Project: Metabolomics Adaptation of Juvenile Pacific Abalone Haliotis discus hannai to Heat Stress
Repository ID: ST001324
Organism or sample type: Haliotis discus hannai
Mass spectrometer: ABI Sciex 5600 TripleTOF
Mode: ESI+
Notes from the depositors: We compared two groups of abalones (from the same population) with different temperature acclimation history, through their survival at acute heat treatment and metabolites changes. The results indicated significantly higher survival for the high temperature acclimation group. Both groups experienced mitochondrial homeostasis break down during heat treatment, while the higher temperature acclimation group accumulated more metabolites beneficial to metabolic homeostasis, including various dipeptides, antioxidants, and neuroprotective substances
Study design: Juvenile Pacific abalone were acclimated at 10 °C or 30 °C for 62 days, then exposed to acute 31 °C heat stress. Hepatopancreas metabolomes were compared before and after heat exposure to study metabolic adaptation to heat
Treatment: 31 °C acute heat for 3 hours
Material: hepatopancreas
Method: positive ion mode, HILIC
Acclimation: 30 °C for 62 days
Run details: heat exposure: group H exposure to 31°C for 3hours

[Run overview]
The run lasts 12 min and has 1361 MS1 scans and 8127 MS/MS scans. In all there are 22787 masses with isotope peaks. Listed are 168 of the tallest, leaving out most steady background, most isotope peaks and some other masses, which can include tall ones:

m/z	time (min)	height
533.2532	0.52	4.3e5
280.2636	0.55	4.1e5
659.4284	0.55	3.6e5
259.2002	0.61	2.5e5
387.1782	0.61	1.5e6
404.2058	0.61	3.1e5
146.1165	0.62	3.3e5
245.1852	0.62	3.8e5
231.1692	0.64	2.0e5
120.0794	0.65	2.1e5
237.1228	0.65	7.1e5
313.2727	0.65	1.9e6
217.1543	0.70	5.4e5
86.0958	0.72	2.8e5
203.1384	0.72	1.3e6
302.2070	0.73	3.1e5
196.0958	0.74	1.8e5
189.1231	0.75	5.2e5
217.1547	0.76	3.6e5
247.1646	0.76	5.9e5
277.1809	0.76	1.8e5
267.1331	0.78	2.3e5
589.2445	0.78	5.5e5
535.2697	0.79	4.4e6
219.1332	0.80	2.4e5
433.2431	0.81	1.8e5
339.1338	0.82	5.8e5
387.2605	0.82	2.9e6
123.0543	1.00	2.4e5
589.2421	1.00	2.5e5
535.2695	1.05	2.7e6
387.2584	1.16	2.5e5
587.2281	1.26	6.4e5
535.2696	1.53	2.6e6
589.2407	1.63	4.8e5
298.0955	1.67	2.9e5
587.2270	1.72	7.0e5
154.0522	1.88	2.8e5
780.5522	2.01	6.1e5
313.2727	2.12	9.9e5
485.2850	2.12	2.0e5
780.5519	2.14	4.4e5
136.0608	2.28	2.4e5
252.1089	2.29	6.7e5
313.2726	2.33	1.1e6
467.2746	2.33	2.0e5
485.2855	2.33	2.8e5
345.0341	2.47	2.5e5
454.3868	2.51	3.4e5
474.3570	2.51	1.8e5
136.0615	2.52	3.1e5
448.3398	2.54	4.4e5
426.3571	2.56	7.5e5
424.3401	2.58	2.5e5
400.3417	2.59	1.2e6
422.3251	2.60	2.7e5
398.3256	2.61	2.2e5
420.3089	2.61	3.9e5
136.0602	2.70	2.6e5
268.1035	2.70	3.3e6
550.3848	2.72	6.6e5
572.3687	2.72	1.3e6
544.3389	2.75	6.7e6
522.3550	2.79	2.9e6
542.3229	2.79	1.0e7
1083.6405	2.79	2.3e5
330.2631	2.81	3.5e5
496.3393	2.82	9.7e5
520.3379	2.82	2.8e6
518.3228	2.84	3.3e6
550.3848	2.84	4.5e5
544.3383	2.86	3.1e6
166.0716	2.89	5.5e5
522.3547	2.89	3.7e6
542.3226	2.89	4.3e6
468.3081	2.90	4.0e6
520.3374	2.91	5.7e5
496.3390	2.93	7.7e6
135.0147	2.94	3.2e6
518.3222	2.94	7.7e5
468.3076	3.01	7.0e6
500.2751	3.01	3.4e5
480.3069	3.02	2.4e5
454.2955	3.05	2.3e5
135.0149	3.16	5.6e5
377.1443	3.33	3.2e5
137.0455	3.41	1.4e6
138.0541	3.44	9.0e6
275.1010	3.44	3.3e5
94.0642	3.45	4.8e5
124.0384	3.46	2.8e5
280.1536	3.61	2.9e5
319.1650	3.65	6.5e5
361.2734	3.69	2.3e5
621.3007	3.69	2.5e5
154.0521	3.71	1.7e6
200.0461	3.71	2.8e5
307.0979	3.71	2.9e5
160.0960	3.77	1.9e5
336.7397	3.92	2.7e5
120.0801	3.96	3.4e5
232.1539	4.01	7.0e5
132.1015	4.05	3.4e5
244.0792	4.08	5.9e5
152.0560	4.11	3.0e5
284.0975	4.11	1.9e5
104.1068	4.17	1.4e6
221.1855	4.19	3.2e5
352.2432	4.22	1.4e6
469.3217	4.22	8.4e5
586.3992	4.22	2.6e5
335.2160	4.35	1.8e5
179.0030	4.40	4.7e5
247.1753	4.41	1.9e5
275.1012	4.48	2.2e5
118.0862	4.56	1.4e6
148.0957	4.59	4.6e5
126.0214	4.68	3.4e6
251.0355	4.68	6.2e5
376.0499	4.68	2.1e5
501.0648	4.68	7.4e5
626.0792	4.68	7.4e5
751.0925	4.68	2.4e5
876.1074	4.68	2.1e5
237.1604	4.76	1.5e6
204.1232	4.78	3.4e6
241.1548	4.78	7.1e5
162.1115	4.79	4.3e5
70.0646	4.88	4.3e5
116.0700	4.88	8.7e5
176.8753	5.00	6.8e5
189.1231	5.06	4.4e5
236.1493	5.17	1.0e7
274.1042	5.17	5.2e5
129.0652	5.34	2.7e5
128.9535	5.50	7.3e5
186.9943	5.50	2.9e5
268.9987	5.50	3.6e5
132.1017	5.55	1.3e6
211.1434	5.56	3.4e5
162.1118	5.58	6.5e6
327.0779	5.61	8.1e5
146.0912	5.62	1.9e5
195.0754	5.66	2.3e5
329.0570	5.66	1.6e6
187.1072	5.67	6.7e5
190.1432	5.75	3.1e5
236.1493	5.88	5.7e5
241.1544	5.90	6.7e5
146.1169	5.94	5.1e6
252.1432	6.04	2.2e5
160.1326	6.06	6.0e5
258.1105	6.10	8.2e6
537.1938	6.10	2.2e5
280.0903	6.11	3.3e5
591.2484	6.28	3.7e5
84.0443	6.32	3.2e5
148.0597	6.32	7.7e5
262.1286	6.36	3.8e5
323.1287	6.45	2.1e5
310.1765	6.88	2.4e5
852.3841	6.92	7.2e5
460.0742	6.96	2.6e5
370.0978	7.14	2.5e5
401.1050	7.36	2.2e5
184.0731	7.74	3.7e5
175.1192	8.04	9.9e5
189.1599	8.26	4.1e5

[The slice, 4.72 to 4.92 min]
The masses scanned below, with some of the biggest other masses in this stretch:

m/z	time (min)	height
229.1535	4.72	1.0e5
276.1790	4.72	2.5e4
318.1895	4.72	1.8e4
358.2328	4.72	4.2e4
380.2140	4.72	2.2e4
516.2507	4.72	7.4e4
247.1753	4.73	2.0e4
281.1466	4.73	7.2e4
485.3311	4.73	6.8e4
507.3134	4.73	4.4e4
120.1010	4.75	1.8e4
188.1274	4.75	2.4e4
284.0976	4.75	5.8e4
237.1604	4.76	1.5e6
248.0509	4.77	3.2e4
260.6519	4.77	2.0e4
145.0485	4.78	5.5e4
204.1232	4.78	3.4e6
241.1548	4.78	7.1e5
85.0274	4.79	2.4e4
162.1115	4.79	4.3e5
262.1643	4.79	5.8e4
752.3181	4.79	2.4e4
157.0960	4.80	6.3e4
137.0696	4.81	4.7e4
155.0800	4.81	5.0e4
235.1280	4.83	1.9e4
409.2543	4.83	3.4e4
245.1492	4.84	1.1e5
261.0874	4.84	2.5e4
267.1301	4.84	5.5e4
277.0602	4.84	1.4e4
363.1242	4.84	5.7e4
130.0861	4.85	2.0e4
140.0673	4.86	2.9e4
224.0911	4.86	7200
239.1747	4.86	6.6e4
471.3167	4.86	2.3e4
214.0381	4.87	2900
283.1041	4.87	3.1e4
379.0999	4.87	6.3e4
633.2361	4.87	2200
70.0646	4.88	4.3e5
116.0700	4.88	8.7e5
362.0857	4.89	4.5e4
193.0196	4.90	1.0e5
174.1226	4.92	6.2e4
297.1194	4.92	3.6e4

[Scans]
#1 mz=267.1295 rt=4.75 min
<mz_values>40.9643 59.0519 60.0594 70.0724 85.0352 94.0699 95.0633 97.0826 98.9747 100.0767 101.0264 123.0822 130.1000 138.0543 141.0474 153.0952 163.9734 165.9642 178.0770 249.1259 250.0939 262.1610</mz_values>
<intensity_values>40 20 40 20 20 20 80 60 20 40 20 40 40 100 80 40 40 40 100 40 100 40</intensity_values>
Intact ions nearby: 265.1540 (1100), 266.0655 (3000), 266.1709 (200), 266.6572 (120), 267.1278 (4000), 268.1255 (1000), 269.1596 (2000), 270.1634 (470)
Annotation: Ion formula C11H20N2NaO4+; adduct and structure open. Another ion of the same compound would help confirm this. Much of the strong signal is not assigned to this ion.

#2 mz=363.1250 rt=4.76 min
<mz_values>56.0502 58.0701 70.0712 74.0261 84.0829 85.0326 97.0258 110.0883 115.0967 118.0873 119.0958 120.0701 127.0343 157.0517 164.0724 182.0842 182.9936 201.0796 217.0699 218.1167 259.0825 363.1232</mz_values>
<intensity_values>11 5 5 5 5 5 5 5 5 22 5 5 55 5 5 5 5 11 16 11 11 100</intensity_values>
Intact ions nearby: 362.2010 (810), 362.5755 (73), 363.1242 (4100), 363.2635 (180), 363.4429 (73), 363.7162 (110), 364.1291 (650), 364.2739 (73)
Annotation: Precursor loses C6H10O4 to 217.0699. Fragments with one fitting formula: 118.0873 C5H12NO2+, 84.0829 C5H10N+, 56.0502 C3H6N+.

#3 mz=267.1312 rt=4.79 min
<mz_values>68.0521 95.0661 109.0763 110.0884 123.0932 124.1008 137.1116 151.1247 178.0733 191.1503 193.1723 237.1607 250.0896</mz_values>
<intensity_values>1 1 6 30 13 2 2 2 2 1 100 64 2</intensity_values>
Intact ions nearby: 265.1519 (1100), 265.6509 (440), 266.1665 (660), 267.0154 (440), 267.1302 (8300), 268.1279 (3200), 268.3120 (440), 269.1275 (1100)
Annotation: Ion formula C11H20N2NaO4+; adduct and structure open. Another ion of the same compound would help confirm this. Much of the strong signal is not assigned to this ion.

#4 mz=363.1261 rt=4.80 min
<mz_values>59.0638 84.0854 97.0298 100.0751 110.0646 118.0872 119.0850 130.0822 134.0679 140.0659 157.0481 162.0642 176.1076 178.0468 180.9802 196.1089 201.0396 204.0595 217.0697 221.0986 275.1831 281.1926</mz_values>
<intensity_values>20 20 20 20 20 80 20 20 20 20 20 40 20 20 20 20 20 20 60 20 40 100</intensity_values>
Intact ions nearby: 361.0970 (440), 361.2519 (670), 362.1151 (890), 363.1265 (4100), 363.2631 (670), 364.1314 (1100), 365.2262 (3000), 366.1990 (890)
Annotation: Precursor loses C6H10O4 to 217.0697. Fragments with one fitting formula: 118.0872 C5H12NO2+.

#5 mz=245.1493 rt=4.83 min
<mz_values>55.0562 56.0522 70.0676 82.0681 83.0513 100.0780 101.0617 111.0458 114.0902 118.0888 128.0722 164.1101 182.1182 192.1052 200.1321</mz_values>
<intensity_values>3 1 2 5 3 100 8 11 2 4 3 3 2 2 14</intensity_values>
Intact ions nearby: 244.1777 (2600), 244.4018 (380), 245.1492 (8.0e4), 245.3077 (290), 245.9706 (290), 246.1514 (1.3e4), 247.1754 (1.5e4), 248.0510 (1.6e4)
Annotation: Comes out with scan 1, and together they fit one molecule, C11H20N2O4, as [M+Na]+ there and [M+H]+ here. So this ion is probably C11H21N2O4+.
Peak formulas, by exact mass: m/z 100.0780 C5H10NO+; m/z 101.0617 C5H9O2+; m/z 111.0458 C6H7O2+

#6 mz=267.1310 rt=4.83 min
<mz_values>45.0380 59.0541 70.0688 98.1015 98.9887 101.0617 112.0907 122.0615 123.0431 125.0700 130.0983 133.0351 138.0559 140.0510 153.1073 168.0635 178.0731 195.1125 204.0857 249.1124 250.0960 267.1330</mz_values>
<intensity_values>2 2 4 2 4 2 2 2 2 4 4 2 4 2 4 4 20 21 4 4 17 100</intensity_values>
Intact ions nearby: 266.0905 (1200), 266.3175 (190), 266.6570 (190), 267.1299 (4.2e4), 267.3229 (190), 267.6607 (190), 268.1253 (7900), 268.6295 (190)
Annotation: Elutes with scan 5, and together they fit one molecule, C11H20N2O4, as [M+H]+ there and [M+Na]+ here. So this ion is probably C11H20N2NaO4+.
Peak formulas, by exact mass: m/z 101.0617 C5H9O2+; m/z 122.0615 C7H8NO+; m/z 123.0431 C5H8NaO2+; m/z 125.0700 C4H10N2NaO+; m/z 138.0559 C7H8NO2+; m/z 140.0510 C10H6N+; m/z 168.0635 C6H11NNaO3+; m/z 267.1330 precursor

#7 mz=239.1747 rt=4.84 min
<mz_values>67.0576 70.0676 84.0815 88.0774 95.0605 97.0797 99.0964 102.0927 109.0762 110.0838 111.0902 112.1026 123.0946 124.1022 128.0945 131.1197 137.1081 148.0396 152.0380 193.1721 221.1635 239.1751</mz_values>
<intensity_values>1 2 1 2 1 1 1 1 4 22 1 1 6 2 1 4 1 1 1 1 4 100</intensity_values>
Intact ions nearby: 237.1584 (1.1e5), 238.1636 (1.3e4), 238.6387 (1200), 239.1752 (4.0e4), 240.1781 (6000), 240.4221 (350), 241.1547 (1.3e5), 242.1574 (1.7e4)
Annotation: Ion formula C13H23N2O2+; adduct and structure open.
Peak formulas, by exact mass: m/z 84.0815 C5H10N+; m/z 88.0774 C4H10NO+; m/z 95.0605 C5H7N2+; m/z 102.0927 C5H12NO+; m/z 109.0762 C6H9N2+; m/z 131.1197 C6H15N2O+; m/z 239.1751 precursor

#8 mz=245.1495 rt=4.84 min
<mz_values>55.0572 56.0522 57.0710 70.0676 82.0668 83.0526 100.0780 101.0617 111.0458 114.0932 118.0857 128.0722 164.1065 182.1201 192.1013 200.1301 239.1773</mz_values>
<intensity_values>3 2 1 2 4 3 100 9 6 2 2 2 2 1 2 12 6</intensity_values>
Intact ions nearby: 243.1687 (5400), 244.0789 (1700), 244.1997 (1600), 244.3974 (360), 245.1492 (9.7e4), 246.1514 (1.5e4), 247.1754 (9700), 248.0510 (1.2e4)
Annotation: Appears at about the same time as scan 1, and together they fit one molecule, C11H20N2O4, as [M+Na]+ there and [M+H]+ here. So this ion is probably C11H21N2O4+.
Peak formulas, by exact mass: m/z 82.0668 C5H8N+; m/z 100.0780 C5H10NO+; m/z 101.0617 C5H9O2+; m/z 111.0458 C6H7O2+; m/z 200.1301 C10H18NO3+

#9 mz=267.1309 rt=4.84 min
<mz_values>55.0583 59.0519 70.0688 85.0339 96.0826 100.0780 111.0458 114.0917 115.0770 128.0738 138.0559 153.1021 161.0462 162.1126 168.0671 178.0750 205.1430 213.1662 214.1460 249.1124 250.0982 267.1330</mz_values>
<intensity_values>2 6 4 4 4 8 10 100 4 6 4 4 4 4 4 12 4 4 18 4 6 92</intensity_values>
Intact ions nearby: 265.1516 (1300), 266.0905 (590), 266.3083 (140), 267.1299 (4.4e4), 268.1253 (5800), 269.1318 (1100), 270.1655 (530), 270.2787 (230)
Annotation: Comes out with scan 5, and the two masses fit one molecule, C11H20N2O4, as [M+H]+ there and [M+Na]+ here. That would make the ion C11H20N2NaO4+.
Peak formulas, by exact mass: m/z 96.0826 C6H10N+; m/z 100.0780 C5H10NO+; m/z 111.0458 C6H7O2+; m/z 114.0917 C6H12NO+; m/z 115.0770 C6H11O2+; m/z 138.0559 C7H8NO2+; m/z 162.1126 C7H16NO3+; m/z 168.0671 C8H10NO3+; m/z 214.1460 C11H20NO3+; m/z 267.1330 precursor

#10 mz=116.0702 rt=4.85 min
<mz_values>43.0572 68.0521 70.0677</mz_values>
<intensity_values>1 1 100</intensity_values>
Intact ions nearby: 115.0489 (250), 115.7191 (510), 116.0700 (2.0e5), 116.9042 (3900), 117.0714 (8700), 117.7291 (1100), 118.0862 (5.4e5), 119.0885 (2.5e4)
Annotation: Ion formula C5H10NO2+; adduct and structure open.

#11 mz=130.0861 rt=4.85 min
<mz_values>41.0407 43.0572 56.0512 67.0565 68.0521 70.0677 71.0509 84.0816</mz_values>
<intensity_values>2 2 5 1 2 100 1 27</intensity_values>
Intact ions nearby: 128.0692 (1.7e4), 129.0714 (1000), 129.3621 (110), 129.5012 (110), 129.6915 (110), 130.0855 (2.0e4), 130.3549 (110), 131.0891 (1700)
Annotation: Tentative composition C6H12NO2+. Another ion of the same compound would help confirm this. Much of the strong signal is not assigned to this ion.

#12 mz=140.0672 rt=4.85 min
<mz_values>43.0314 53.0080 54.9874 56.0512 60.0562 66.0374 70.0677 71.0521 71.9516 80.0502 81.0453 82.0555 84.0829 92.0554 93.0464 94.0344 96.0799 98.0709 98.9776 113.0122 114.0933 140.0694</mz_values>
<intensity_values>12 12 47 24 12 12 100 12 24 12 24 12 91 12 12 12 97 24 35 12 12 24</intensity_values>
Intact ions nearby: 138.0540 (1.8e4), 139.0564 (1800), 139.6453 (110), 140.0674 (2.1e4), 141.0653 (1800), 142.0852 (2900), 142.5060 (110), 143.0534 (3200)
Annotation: Precursor loses CO2 to 96.0799.

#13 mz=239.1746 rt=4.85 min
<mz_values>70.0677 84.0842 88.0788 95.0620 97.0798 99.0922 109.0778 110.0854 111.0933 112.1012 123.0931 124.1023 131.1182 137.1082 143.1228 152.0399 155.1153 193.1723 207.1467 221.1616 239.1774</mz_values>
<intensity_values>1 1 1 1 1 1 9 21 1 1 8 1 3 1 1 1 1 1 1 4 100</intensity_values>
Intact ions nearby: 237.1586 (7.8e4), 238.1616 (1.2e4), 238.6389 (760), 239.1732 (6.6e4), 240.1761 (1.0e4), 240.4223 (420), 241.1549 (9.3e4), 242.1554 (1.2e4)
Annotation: Ion formula C13H23N2O2+; adduct and structure open.
Peak formulas, by exact mass: m/z 95.0620 C5H7N2+; m/z 109.0778 C6H9N2+; m/z 123.0931 C7H11N2+; m/z 131.1182 C6H15N2O+; m/z 239.1774 precursor

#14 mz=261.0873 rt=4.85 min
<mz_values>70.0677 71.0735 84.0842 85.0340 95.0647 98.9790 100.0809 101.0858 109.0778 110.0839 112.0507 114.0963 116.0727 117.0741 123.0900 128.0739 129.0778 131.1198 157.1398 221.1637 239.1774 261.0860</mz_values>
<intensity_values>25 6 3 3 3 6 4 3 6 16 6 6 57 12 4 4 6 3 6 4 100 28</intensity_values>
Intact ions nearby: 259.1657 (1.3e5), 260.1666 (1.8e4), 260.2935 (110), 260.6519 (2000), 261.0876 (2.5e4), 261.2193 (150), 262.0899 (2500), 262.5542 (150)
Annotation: Fragments with one fitting formula: 116.0727 C5H10NO2+, 109.0778 C6H9N2+.

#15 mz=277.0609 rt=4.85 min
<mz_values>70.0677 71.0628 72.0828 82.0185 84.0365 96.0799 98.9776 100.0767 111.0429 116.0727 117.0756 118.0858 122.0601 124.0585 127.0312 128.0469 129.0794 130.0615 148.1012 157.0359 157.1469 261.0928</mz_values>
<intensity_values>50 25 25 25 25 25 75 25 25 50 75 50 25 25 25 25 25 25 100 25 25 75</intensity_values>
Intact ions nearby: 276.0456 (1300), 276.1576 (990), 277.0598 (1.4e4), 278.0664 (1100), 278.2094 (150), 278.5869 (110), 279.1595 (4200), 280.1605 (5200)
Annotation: Fragments with one fitting formula: 118.0858 C5H12NO2+, 116.0727 C5H10NO2+, 72.0828 C4H10N+.

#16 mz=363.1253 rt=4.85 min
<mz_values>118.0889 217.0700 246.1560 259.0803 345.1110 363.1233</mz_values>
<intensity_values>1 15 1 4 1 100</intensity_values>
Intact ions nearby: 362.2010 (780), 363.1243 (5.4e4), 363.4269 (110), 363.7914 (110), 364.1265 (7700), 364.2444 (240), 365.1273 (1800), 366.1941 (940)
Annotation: Precursor loses C6H10O4 to 217.0700. Ranked ion formulas (unconfirmed): C13H24NaO10+, score 0.58; C19H23O5S+, score 0.22; C19H21ClFN2O2+, score 0.18. The first would be C13H24O10 as [M+Na]+. Under C13H24NaO10+: fragment formulas: 259.0803 C9H16NaO7+, 217.0700 C7H14NaO6+.

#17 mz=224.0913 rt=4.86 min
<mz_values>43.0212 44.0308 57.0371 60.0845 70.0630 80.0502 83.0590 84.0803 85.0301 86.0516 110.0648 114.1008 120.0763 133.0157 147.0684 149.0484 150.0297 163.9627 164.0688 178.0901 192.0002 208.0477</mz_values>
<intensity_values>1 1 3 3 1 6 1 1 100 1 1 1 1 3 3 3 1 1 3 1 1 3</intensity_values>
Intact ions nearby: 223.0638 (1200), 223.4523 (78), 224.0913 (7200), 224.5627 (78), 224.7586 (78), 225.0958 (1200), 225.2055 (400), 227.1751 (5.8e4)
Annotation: Ion formula C11H14NO4+; adduct and structure open.
Peak formulas, by exact mass: m/z 80.0502 C5H6N+; m/z 85.0301 C4H5O2+

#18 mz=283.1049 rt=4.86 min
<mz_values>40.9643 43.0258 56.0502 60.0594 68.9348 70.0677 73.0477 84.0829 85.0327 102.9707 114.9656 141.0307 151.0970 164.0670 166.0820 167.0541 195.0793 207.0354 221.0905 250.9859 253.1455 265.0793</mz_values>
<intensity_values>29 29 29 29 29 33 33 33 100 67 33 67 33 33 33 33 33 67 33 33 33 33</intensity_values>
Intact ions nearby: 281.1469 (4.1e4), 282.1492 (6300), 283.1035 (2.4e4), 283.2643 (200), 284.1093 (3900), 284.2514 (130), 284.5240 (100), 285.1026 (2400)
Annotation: Appears at about the same time as scan 5, and together they fit one molecule, C11H20N2O4, as [M+H]+ there and [M+K]+ here. The ion is then C11H20KN2O4+.

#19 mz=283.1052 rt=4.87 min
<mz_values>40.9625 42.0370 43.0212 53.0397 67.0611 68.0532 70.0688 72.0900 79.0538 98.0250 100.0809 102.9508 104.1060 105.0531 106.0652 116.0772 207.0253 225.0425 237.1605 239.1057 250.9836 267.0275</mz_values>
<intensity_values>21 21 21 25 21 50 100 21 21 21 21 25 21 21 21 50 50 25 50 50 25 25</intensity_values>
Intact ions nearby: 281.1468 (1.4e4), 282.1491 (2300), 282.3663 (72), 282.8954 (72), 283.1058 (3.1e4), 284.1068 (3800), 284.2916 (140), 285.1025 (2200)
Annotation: Appears at about the same time as scan 5, and together they fit one molecule, C11H20N2O4, as [M+H]+ there and [M+K]+ here. So this ion is probably C11H20KN2O4+.

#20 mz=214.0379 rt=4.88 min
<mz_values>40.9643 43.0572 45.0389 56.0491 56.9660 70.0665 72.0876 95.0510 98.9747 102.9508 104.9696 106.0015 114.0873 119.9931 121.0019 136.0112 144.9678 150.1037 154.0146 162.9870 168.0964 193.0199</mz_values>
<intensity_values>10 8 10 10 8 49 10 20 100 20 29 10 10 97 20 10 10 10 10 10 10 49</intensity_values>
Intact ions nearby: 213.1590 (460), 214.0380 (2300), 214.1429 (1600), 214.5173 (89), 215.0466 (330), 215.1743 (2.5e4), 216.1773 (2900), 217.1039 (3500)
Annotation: Fragments with one fitting formula: 95.0510 C6H7O+, 70.0665 C4H8N+, 56.0491 C3H6N+. Often a marker: 70.0665 (proline immonium); isomers are possible.

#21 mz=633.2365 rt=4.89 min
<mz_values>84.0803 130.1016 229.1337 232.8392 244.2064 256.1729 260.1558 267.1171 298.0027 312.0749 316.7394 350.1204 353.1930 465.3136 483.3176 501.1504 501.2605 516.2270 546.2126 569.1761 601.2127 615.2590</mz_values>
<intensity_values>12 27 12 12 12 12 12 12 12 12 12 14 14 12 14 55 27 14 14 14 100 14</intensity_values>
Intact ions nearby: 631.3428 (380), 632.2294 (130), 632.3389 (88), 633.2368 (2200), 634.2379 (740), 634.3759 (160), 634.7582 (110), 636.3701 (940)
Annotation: Fragments with one fitting formula: 84.0803 C5H10N+.

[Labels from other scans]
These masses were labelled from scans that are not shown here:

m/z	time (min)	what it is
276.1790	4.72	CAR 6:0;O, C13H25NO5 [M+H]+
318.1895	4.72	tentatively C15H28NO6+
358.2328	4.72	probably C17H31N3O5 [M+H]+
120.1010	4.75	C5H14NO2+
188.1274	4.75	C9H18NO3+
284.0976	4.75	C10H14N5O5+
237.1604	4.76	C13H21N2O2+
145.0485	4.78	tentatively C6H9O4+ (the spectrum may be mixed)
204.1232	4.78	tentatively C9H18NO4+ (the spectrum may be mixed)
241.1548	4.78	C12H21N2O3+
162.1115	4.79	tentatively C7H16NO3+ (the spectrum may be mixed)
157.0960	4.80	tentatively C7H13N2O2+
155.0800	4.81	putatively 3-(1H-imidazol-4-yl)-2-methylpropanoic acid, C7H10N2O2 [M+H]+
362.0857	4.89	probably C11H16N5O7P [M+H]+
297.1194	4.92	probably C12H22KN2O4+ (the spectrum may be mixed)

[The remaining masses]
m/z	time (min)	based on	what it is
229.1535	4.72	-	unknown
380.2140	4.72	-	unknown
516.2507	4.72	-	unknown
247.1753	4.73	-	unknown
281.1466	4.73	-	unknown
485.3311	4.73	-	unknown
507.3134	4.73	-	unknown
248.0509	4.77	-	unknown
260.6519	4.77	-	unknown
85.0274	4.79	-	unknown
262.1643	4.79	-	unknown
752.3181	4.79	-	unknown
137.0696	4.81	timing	probably [M+H-H2O]+ of the molecule that gives 155.0800 (putatively 3-(1H-imidazol-4-yl)-2-methylpropanoic acid)
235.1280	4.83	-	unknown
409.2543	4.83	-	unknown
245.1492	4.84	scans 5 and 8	probably C11H20N2O4 [M+H]+
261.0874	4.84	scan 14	unknown
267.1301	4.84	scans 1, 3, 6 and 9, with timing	probably [M+Na]+ of the molecule that gives 245.1492 (C11H20N2O4)
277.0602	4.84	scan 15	unknown
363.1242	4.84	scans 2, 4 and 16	unknown
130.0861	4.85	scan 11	tentatively C6H12NO2+ (the spectrum may be mixed)
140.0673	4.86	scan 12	unknown
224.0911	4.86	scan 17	C11H14NO4+
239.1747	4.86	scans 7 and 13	C13H23N2O2+
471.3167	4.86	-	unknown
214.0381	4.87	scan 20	unknown
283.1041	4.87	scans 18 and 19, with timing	probably [M+K]+ of the molecule that gives 245.1492 (C11H20N2O4)
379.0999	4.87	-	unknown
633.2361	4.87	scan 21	unknown
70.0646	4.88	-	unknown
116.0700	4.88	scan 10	probably C5H10NO2+
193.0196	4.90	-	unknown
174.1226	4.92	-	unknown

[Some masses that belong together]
- At 4.81 min, 2 masses probably come from one molecule, putatively 3-(1H-imidazol-4-yl)-2-methylpropanoic acid (C7H10N2O2): 155.0800 [M+H]+ and 137.0696 [M+H-H2O]+.
- At 4.84 min, 3 masses probably come from one molecule, C11H20N2O4: 245.1492 [M+H]+, 267.1301 [M+Na]+ and 283.1041 [M+K]+.